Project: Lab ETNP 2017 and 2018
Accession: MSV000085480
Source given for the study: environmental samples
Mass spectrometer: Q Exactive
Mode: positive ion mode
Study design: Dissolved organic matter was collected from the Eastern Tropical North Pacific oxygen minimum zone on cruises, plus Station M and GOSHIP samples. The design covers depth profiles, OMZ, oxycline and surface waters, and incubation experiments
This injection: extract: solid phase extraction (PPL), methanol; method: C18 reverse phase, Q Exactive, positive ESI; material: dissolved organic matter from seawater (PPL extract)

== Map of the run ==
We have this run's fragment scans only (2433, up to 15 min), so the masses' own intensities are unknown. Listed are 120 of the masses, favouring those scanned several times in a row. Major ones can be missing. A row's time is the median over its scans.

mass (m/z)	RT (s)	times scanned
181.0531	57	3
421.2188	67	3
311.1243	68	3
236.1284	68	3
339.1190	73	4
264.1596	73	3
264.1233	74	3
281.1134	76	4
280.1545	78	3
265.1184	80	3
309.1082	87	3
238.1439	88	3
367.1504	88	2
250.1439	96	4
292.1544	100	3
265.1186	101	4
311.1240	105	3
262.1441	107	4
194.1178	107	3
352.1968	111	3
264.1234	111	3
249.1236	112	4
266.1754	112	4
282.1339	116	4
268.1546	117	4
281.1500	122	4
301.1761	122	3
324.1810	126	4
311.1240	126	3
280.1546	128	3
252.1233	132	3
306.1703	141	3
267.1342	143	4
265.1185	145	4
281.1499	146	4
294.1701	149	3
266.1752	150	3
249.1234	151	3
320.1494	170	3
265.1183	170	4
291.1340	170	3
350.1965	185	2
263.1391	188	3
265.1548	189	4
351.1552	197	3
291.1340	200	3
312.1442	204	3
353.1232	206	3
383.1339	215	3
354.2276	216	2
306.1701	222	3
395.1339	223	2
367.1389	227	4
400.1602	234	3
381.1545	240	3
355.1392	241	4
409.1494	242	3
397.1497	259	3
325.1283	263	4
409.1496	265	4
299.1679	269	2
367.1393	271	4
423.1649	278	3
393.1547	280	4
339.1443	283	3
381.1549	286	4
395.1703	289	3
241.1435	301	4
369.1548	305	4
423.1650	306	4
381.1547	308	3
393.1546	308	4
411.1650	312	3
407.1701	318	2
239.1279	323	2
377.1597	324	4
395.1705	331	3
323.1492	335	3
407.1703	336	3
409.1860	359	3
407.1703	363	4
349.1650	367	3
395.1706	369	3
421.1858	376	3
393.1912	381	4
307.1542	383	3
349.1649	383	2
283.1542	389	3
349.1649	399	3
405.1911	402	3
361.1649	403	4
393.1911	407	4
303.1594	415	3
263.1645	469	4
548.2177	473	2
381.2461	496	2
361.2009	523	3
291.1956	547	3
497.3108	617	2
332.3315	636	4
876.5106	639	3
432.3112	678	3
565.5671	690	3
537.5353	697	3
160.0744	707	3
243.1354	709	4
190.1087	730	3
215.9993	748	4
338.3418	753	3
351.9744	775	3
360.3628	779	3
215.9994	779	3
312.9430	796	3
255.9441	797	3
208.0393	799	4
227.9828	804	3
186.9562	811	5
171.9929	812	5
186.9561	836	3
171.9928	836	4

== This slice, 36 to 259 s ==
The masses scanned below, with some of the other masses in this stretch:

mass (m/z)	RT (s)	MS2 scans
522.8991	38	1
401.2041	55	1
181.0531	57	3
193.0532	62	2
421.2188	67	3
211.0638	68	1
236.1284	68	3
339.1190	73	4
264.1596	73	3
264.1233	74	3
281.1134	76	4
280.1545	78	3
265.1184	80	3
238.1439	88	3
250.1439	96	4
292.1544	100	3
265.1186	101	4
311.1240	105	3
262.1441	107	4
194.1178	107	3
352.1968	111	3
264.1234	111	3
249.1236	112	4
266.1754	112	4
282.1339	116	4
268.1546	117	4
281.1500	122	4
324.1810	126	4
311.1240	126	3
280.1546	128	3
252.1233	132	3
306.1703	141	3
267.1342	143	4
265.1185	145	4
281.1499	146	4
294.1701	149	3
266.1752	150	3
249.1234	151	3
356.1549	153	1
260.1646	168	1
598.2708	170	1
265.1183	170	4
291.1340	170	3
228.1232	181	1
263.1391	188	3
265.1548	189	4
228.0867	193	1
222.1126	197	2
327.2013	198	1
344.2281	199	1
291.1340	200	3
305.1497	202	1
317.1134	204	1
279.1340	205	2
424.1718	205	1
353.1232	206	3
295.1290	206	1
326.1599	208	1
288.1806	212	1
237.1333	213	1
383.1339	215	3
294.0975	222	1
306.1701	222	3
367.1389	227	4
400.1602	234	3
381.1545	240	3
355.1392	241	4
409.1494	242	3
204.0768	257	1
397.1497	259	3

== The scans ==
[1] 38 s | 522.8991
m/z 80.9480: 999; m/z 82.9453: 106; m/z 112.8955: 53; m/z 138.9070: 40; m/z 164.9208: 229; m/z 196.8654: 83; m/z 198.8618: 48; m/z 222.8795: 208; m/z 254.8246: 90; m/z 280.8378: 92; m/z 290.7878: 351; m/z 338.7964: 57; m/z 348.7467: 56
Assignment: Reads as inorganic or metal-containing ion. (p = 0.80)

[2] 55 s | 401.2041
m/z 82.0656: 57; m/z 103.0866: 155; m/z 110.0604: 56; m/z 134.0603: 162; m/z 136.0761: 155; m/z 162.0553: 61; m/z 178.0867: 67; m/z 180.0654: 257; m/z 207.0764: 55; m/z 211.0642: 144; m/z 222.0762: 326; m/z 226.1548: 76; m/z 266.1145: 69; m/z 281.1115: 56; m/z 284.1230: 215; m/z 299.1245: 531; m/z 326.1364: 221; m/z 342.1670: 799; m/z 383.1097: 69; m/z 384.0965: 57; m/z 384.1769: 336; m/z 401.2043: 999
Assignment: Neutral losses: NH3 to 384.1769. Low-mass fragments fit 136.0761 C8H10NO+, 110.0604 C6H8NO+, 103.0866 C4H11N2O+, 82.0656 C5H8N+. Often a marker: 136.0761 (tyrosine immonium); isomers are possible. Formula candidates: C17H29N4O7+ 0.24.

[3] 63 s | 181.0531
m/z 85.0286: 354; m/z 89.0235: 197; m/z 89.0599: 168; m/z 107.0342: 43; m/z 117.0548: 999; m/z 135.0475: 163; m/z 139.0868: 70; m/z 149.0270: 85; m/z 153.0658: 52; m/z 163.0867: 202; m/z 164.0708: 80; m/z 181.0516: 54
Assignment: Likely formula C6H12O4S ([M+H]+, ion C6H13O4S+). (p = 0.90).
Peaks: m/z 181.0516 precursor | m/z 149.0270 C5H9O3S+ (CH4O lost) | m/z 135.0475 C5H11O2S+ (CH2O2 lost) | m/z 117.0548 C5H9O3+ (CH4OS lost) | m/z 107.0342 C3H7O4+ (C3H6S lost) | m/z 89.0599 C4H9O2+ (C2H4O2S lost) | m/z 89.0235 C3H5O3+ (C3H8OS lost) | m/z 85.0286 C4H5O2+

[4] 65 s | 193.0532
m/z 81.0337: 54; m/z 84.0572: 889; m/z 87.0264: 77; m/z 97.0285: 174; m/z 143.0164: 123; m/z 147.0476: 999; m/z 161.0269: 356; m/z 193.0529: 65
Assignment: Likely formula C7H12O4S ([M+H]+, ion C7H13O4S+). (p = 0.94).
Peaks: m/z 193.0529 precursor | m/z 161.0269 C6H9O3S+ (CH4O lost) | m/z 147.0476 C6H11O2S+ (CH2O2 lost) | m/z 143.0164 C6H7O2S+ | m/z 97.0285 C5H5O2+ | m/z 87.0264 C4H7S+ | m/z 81.0337 C5H5O+

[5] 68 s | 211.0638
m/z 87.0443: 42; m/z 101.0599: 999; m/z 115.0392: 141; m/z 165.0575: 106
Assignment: Best ion formula, uncertain: C7H15O5S+. This ion alone may not settle the call. (p = 0.74).
Peaks: m/z 165.0575 C6H13O3S+ (CH2O2 lost) | m/z 115.0392 C5H7O3+ | m/z 101.0599 C5H9O2+ | m/z 87.0443 C4H7O2+

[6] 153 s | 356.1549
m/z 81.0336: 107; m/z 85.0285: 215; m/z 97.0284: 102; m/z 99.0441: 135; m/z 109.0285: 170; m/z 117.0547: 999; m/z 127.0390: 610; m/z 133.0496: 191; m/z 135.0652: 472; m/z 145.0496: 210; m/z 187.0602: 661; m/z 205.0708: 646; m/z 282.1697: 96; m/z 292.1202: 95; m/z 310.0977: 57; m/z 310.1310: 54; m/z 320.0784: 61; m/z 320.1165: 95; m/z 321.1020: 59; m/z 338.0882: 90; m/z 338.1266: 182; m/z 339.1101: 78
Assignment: Likely formula C13H22O10 ([M+NH4]+, ion C13H26NO10+). (p = 0.99).
Peaks: m/z 205.0708 C8H13O6+ | m/z 187.0602 C8H11O5+ | m/z 145.0496 C6H9O4+ | m/z 135.0652 C5H11O4+ | m/z 133.0496 C5H9O4+ | m/z 127.0390 C6H7O3+ | m/z 117.0547 C5H9O3+ | m/z 109.0285 C6H5O2+ | m/z 99.0441 C5H7O2+ | m/z 97.0284 C5H5O2+ | m/z 85.0285 C4H5O2+ | m/z 81.0336 C5H5O+

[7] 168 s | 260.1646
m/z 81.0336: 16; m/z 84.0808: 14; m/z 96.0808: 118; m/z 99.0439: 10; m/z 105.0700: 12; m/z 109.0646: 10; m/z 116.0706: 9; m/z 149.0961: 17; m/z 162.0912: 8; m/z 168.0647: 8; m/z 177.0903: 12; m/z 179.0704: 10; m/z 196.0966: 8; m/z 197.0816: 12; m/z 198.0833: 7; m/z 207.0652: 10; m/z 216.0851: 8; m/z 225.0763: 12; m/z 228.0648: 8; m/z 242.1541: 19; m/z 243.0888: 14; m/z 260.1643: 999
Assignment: Composition C16H22NO2+; not identified further. (p = 0.99).
Peaks: m/z 260.1643 precursor | m/z 242.1541 C16H20NO+ (H2O lost) | m/z 177.0903 C11H13O2+ (C5H9N lost) | m/z 162.0912 C10H12NO+ (C6H10O lost) | m/z 149.0961 C10H13O+ | m/z 116.0706 C5H10NO2+ | m/z 109.0646 C7H9O+ | m/z 105.0700 C8H9+ | m/z 99.0439 C5H7O2+ | m/z 96.0808 C6H10N+ | m/z 84.0808 C5H10N+ | m/z 81.0336 C5H5O+

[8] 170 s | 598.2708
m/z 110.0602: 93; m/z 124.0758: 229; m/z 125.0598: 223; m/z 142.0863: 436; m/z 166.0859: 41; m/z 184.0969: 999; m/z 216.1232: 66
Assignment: Best ion formula, uncertain: C25H44NO15+. (p = 0.54).
Peaks: m/z 216.1232 C10H18NO4+ | m/z 184.0969 C9H14NO3+ | m/z 166.0859 C9H12NO2+ | m/z 142.0863 C7H12NO2+ | m/z 125.0598 C7H9O2+ | m/z 124.0758 C7H10NO+ | m/z 110.0602 C6H8NO+

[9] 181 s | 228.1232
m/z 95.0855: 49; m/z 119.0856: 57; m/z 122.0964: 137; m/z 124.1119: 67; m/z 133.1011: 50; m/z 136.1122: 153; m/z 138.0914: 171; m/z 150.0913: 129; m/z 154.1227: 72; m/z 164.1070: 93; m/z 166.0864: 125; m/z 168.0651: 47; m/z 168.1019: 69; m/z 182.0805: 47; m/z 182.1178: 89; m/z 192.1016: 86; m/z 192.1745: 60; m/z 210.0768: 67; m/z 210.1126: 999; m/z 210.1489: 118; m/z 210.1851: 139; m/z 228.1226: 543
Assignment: Likely formula C11H17NO4 ([M+H]+, ion C11H18NO4+). (p = 0.86).
Peaks: m/z 228.1226 precursor | m/z 210.1126 C11H16NO3+ (H2O lost) | m/z 192.1016 C11H14NO2+ (2 H2O lost) | m/z 182.1178 C10H16NO2+ (CH2O2 lost) | m/z 182.0805 C9H12NO3+ (C2H6O lost) | m/z 168.1019 C9H14NO2+ (C2H4O2 lost) | m/z 168.0651 C8H10NO3+ (C3H8O lost) | m/z 166.0864 C9H12NO2+ (C2H6O2 lost) | m/z 164.1070 C10H14NO+ (CH2O2 + H2O lost) | m/z 154.1227 C9H16NO+ (C2H2O3 lost) | m/z 150.0913 C9H12NO+ (C2H6O3 lost) | m/z 138.0914 C8H12NO+ (C3H6O3 lost) | m/z 136.1122 C9H14N+ (C2H4O4 lost) | m/z 124.1119 C8H14N+ | m/z 122.0964 C8H12N+ | m/z 119.0856 C9H11+ | m/z 95.0855 C7H11+

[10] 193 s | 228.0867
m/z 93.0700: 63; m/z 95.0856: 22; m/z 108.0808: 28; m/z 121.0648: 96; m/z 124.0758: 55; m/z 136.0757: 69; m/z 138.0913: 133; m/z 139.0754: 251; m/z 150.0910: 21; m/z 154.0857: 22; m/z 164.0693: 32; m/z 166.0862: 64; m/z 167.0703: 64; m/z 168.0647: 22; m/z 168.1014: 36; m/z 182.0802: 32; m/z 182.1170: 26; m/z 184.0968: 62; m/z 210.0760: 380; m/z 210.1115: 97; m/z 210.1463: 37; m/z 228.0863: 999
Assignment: Likely formula C10H13NO5 ([M+H]+, ion C10H14NO5+). (p = 0.85).
Peaks: m/z 228.0863 precursor | m/z 210.0760 C10H12NO4+ (H2O lost) | m/z 184.0968 C9H14NO3+ (CO2 lost) | m/z 167.0703 C9H11O3+ (CH3NO2 lost) | m/z 166.0862 C9H12NO2+ (CH2O3 lost) | m/z 154.0857 C8H12NO2+ (C2H2O3 lost) | m/z 150.0910 C9H12NO+ (CH2O4 lost) | m/z 139.0754 C8H11O2+ (C2H3NO3 lost) | m/z 138.0913 C8H12NO+ (C2H2O4 lost) | m/z 136.0757 C8H10NO+ (C2H4O4 lost) | m/z 124.0758 C7H10NO+ | m/z 121.0648 C8H9O+ | m/z 108.0808 C7H10N+ | m/z 95.0856 C7H11+ | m/z 93.0700 C7H9+

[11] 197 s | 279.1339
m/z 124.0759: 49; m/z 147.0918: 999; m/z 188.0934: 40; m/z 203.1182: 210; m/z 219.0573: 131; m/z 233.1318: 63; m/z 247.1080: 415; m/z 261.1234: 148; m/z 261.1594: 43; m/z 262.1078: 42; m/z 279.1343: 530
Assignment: Composition C14H19N2O4+; not identified further. (p = 0.95).
Peaks: m/z 279.1343 precursor | m/z 262.1078 C14H16NO4+ (NH3 lost) | m/z 261.1234 C14H17N2O3+ (H2O lost) | m/z 247.1080 C13H15N2O3+ (CH4O lost) | m/z 203.1182 C12H15N2O+ (C2H4O3 lost) | m/z 147.0918 C9H11N2+ | m/z 124.0759 C7H10NO+

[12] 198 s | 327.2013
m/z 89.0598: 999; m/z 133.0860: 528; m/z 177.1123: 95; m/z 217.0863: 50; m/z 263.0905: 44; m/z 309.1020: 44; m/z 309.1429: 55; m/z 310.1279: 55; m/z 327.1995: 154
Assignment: Likely heptaethylene glycol, OCCOCCOCCOCCOCCOCCOCCO or a close isomer (C14H30O8, [M+H]+). (p = 0.70).
Possible structures for C14H30O8 [M+H]+ (probability): 14% heptaethylene glycol, OCCOCCOCCOCCOCCOCCOCCO | 86% none of these
Peaks: m/z 327.1995 precursor | m/z 177.1123 C8H17O4+ | m/z 89.0598 C4H9O2+

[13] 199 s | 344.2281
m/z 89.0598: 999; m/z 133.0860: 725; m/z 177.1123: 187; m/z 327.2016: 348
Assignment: Appears at about the same time as scan 12, and together they fit one molecule, C14H30O8, as [M+H]+ there and [M+NH4]+ here. [M+NH4]+ of C14H30O8: heptaethylene glycol, OCCOCCOCCOCCOCCOCCOCCO. (p = 0.96).
Possible structures for C14H30O8 [M+NH4]+ (probability): 96% heptaethylene glycol, OCCOCCOCCOCCOCCOCCOCCO | 4% none of these
Peaks: m/z 327.2016 C14H31O8+ (NH3 lost) | m/z 177.1123 C8H17O4+ from *CCOCCOCCOCCO | m/z 89.0598 C4H9O2+ from *CCOCCO

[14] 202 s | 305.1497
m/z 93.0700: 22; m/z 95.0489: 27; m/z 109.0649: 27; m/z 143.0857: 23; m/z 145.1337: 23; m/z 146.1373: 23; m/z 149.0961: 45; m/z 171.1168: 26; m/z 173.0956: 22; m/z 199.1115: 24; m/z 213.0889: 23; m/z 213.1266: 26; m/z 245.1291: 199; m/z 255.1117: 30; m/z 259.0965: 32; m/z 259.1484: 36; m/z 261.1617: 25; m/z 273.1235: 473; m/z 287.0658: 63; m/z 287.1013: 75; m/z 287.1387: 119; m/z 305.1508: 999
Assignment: Composition C16H21N2O4+; not identified further. (p = 0.93).
Peaks: m/z 305.1508 precursor | m/z 287.1387 C16H19N2O3+ (H2O lost) | m/z 273.1235 C15H17N2O3+ (CH4O lost) | m/z 259.0965 C15H15O4+ (CH6N2 lost) | m/z 245.1291 C14H17N2O2+ (C2H4O2 lost) | m/z 199.1115 C14H15O+ | m/z 173.0956 C12H13O+ | m/z 171.1168 C13H15+ | m/z 149.0961 C10H13O+ | m/z 143.0857 C11H11+ | m/z 109.0649 C7H9O+ | m/z 95.0489 C6H7O+ | m/z 93.0700 C7H9+

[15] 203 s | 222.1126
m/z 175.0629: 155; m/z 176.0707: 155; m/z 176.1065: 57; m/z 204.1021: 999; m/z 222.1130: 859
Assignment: Composition C12H16NO3+; not identified further. (p = 1.00).
Peaks: m/z 222.1130 precursor | m/z 204.1021 C12H14NO2+ (H2O lost) | m/z 176.1065 C11H14NO+ (CH2O2 lost) | m/z 176.0707 C10H10NO2+ (C2H6O lost) | m/z 175.0629 C10H9NO2+•

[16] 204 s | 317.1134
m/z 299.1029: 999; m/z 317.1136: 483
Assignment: Composition C16H17N2O5+; not identified further. (p = 0.98).
Peaks: m/z 317.1136 precursor | m/z 299.1029 C16H15N2O4+ (H2O lost)

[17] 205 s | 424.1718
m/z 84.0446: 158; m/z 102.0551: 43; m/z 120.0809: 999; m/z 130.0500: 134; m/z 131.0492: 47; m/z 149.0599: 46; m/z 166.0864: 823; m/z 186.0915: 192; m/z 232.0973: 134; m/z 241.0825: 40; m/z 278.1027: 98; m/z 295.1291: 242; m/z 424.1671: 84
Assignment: Level 3: related to the [M+H]+ ion of Glutamylphenylalanine, NC(CCC(=O)NC(Cc1ccccc1)C(=O)O)C(=O)O, with +C5H7NO3 (+129.0426 Da). 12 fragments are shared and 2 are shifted. Ion C19H26N3O8+, neutral C19H25N3O8. The formula is firmer than the structure.
Peaks: m/z 424.1671 precursor | m/z 295.1291 C14H19N2O5+ | m/z 278.1027 C14H16NO5+ | m/z 232.0973 C13H14NO3+ | m/z 186.0915 C12H12NO+ | m/z 166.0864 C9H12NO2+ | m/z 149.0599 C9H9O2+ | m/z 131.0492 C9H7O+ | m/z 130.0500 C5H8NO3+ | m/z 120.0809 C8H10N+ | m/z 84.0446 C4H6NO+

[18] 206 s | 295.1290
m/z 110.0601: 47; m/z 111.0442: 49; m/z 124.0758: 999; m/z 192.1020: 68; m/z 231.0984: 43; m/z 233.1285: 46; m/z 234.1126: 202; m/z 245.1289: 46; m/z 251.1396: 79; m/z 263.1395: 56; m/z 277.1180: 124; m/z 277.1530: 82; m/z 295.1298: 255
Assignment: Composition C14H19N2O5+; not identified further. (p = 0.99).
Peaks: m/z 295.1298 precursor | m/z 277.1180 C14H17N2O4+ (H2O lost) | m/z 251.1396 C13H19N2O3+ (CO2 lost) | m/z 234.1126 C13H16NO3+ (CH3NO2 lost) | m/z 233.1285 C13H17N2O2+ (CH2O3 lost) | m/z 231.0984 C9H15N2O5+ (C5H4 lost) | m/z 192.1020 C11H14NO2+ | m/z 124.0758 C7H10NO+ | m/z 111.0442 C6H7O2+ | m/z 110.0601 C6H8NO+

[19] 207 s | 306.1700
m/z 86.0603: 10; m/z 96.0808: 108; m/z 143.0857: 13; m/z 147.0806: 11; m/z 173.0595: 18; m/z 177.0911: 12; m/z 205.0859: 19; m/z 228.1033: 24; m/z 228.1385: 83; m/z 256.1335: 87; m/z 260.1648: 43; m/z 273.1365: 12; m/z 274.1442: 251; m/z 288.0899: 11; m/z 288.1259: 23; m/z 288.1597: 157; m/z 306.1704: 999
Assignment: Likely formula C17H23NO4 ([M+H]+, ion C17H24NO4+). (p = 0.88).
Peaks: m/z 306.1704 precursor | m/z 288.1597 C17H22NO3+ (H2O lost) | m/z 274.1442 C16H20NO3+ (CH4O lost) | m/z 260.1648 C16H22NO2+ (CH2O2 lost) | m/z 256.1335 C16H18NO2+ | m/z 228.1385 C15H18NO+ (C2H6O3 lost) | m/z 205.0859 C12H13O3+ | m/z 177.0911 C11H13O2+ | m/z 173.0595 C11H9O2+ | m/z 147.0806 C10H11O+ | m/z 143.0857 C11H11+ | m/z 96.0808 C6H10N+ | m/z 86.0603 C4H8NO+

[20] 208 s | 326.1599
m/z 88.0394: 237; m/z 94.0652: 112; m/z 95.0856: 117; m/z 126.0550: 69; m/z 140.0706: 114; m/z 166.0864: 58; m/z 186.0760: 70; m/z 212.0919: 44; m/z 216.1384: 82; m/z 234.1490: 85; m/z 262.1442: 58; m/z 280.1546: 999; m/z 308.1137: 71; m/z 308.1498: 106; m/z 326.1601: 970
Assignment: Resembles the [M+H]+ spectrum of 3-Pyrrolidineacetic acid, 2-carboxy-4-[(1Z,3E,5R)-5-carboxy-1-methyl-1,3-hexadien-1-yl]-, (2S,3S,4S)- (CC(=CC=CC(C)C(=O)O)C1CNC(C(=O)O)C1CC(=O)O, m/z 312.1442); the precursor differs by +CH2. 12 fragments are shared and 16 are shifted. So [M+H]+ of C16H23NO6. The link is tentative.
Peaks: m/z 326.1601 precursor | m/z 308.1498 C16H22NO5+ (H2O lost) | m/z 280.1546 C15H22NO4+ (CH2O2 lost) | m/z 262.1442 C15H20NO3+ (CH2O2 + H2O lost) | m/z 234.1490 C14H20NO2+ (C2H4O4 lost) | m/z 216.1384 C14H18NO+ | m/z 212.0919 C10H14NO4+ | m/z 186.0760 C8H12NO4+ | m/z 166.0864 C9H12NO2+ | m/z 140.0706 C7H10NO2+ | m/z 126.0550 C6H8NO2+ | m/z 95.0856 C7H11+ | m/z 94.0652 C6H8N+ | m/z 88.0394 C3H6NO2+

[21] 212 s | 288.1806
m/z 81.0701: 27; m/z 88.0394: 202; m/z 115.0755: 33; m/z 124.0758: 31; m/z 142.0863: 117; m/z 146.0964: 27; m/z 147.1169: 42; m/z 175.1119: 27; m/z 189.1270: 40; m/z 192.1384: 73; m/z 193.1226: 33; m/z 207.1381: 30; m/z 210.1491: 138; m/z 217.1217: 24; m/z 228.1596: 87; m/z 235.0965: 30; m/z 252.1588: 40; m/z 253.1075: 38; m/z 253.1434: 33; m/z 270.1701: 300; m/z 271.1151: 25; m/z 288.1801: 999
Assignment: Composition C14H26NO5+; not identified further. (p = 1.00).
Peaks: m/z 288.1801 precursor | m/z 270.1701 C14H24NO4+ (H2O lost) | m/z 253.1434 C14H21O4+ (H2O + NH3 lost) | m/z 252.1588 C14H22NO3+ (2 H2O lost) | m/z 228.1596 C12H22NO3+ (C2H4O2 lost) | m/z 217.1217 C14H17O2+ | m/z 210.1491 C12H20NO2+ (C2H6O3 lost) | m/z 207.1381 C13H19O2+ | m/z 193.1226 C12H17O2+ | m/z 192.1384 C12H18NO+ | m/z 189.1270 C13H17O+ | m/z 175.1119 C12H15O+ | m/z 147.1169 C11H15+ | m/z 146.0964 C10H12N+ | m/z 142.0863 C7H12NO2+ | m/z 124.0758 C7H10NO+ | m/z 115.0755 C6H11O2+ | m/z 88.0394 C3H6NO2+ | m/z 81.0701 C6H9+

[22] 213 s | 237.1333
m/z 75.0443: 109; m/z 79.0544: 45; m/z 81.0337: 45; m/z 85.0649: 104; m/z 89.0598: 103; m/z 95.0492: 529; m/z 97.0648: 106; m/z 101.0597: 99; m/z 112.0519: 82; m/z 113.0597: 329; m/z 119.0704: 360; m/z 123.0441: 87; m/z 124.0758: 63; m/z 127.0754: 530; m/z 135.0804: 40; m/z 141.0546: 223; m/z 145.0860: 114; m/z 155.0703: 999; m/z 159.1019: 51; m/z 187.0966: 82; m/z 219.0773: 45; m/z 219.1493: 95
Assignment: Likely formula C10H20O6 ([M+H]+, ion C10H21O6+). (p = 0.99).
Peaks: m/z 187.0966 C9H15O4+ | m/z 159.1019 C8H15O3+ (C2H6O3 lost) | m/z 155.0703 C8H11O3+ | m/z 141.0546 C7H9O3+ | m/z 135.0804 C9H11O+ | m/z 127.0754 C7H11O2+ | m/z 123.0441 C7H7O2+ | m/z 119.0704 C5H11O3+ | m/z 113.0597 C6H9O2+ | m/z 101.0597 C5H9O2+ | m/z 97.0648 C6H9O+ | m/z 95.0492 C6H7O+ | m/z 89.0598 C4H9O2+ | m/z 85.0649 C5H9O+ | m/z 81.0337 C5H5O+ | m/z 79.0544 C6H7+ | m/z 75.0443 C3H7O2+

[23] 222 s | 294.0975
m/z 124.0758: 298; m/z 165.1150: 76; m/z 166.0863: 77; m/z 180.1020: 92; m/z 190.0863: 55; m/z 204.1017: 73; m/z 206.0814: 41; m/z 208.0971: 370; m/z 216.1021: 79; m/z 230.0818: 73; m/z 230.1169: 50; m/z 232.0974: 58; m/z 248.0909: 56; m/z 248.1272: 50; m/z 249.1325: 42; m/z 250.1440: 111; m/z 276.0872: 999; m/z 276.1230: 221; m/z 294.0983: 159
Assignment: Likely formula C14H15NO6 ([M+H]+, ion C14H16NO6+). (p = 0.71).
Peaks: m/z 294.0983 precursor | m/z 276.0872 C14H14NO5+ (H2O lost) | m/z 232.0974 C13H14NO3+ (CH2O3 lost) | m/z 230.0818 C13H12NO3+ (CH2O2 + H2O lost) | m/z 216.1021 C13H14NO2+ (CH2O4 lost) | m/z 208.0971 C11H14NO3+ (C3H2O3 lost) | m/z 206.0814 C11H12NO3+ (C3H4O3 lost) | m/z 204.1017 C12H14NO2+ (C2H2O4 lost) | m/z 190.0863 C11H12NO2+ | m/z 180.1020 C10H14NO2+ | m/z 166.0863 C9H12NO2+ | m/z 124.0758 C7H10NO+

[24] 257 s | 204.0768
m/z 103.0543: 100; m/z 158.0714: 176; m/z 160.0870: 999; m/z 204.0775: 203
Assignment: Likely formula C10H9N3O2 ([M+H]+, ion C10H10N3O2+). (p = 0.89).
Peaks: m/z 204.0775 precursor | m/z 160.0870 C9H10N3+ (CO2 lost) | m/z 158.0714 C9H8N3+ (CH2O2 lost) | m/z 103.0543 C8H7+

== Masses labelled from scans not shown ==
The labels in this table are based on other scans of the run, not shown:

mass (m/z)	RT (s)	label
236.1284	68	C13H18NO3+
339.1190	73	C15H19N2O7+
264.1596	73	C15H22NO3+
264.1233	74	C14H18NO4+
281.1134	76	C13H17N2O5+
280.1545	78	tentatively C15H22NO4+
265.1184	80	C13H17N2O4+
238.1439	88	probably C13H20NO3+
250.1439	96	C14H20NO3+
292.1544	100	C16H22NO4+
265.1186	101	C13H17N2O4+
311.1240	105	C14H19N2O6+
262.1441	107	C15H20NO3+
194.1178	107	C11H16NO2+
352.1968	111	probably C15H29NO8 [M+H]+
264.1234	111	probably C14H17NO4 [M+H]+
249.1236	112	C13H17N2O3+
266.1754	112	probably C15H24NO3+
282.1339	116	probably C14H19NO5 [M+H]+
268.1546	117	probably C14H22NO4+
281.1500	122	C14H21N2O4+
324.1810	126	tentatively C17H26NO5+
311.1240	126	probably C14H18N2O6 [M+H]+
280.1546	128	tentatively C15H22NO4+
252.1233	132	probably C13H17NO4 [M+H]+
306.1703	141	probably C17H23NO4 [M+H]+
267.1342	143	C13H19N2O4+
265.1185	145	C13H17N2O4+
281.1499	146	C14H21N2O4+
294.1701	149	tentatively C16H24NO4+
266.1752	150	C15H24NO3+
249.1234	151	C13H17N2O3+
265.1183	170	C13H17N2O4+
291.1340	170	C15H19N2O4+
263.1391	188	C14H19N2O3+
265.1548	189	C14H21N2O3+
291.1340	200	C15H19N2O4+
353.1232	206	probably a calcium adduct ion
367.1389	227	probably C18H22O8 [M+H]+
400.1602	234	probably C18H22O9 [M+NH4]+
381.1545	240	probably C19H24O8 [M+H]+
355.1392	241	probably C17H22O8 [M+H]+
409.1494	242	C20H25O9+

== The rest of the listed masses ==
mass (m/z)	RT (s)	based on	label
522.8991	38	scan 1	probably an inorganic or metal-containing ion
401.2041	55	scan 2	unlabelled
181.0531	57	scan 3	probably C6H12O4S [M+H]+
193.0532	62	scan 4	probably C7H12O4S [M+H]+
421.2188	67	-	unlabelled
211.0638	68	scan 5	tentatively C7H15O5S+
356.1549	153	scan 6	probably C13H22O10 [M+NH4]+
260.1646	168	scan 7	C16H22NO2+
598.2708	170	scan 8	tentatively C25H44NO15+
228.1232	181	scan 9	probably C11H17NO4 [M+H]+
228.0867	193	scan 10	probably C10H13NO5 [M+H]+
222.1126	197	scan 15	C12H16NO3+
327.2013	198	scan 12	likely heptaethylene glycol or an isomer, C14H30O8 [M+H]+, usually a lab contaminant
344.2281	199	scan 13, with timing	probably [M+NH4]+ of the molecule that gives 327.2013 (likely heptaethylene glycol or an isomer), usually a lab contaminant
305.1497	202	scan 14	C16H21N2O4+
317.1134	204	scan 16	C16H17N2O5+
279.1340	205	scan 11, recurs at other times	C14H19N2O4+ (perhaps background, or a peak's tail)
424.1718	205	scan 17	probably C19H25N3O8 [M+H]+
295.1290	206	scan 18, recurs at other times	C14H19N2O5+ (perhaps background, or a peak's tail)
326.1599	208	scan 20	probably C16H23NO6 [M+H]+
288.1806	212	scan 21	C14H26NO5+
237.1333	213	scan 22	probably C10H20O6 [M+H]+
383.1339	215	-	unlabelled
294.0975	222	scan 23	probably C14H15NO6 [M+H]+
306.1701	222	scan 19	probably C17H23NO4 [M+H]+
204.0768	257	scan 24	probably C10H9N3O2 [M+H]+
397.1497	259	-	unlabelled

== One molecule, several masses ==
- At 198 s, 2 masses probably come from one molecule, likely heptaethylene glycol or an isomer (C14H30O8), usually a lab contaminant: 327.2013 [M+H]+ and 344.2281 [M+NH4]+.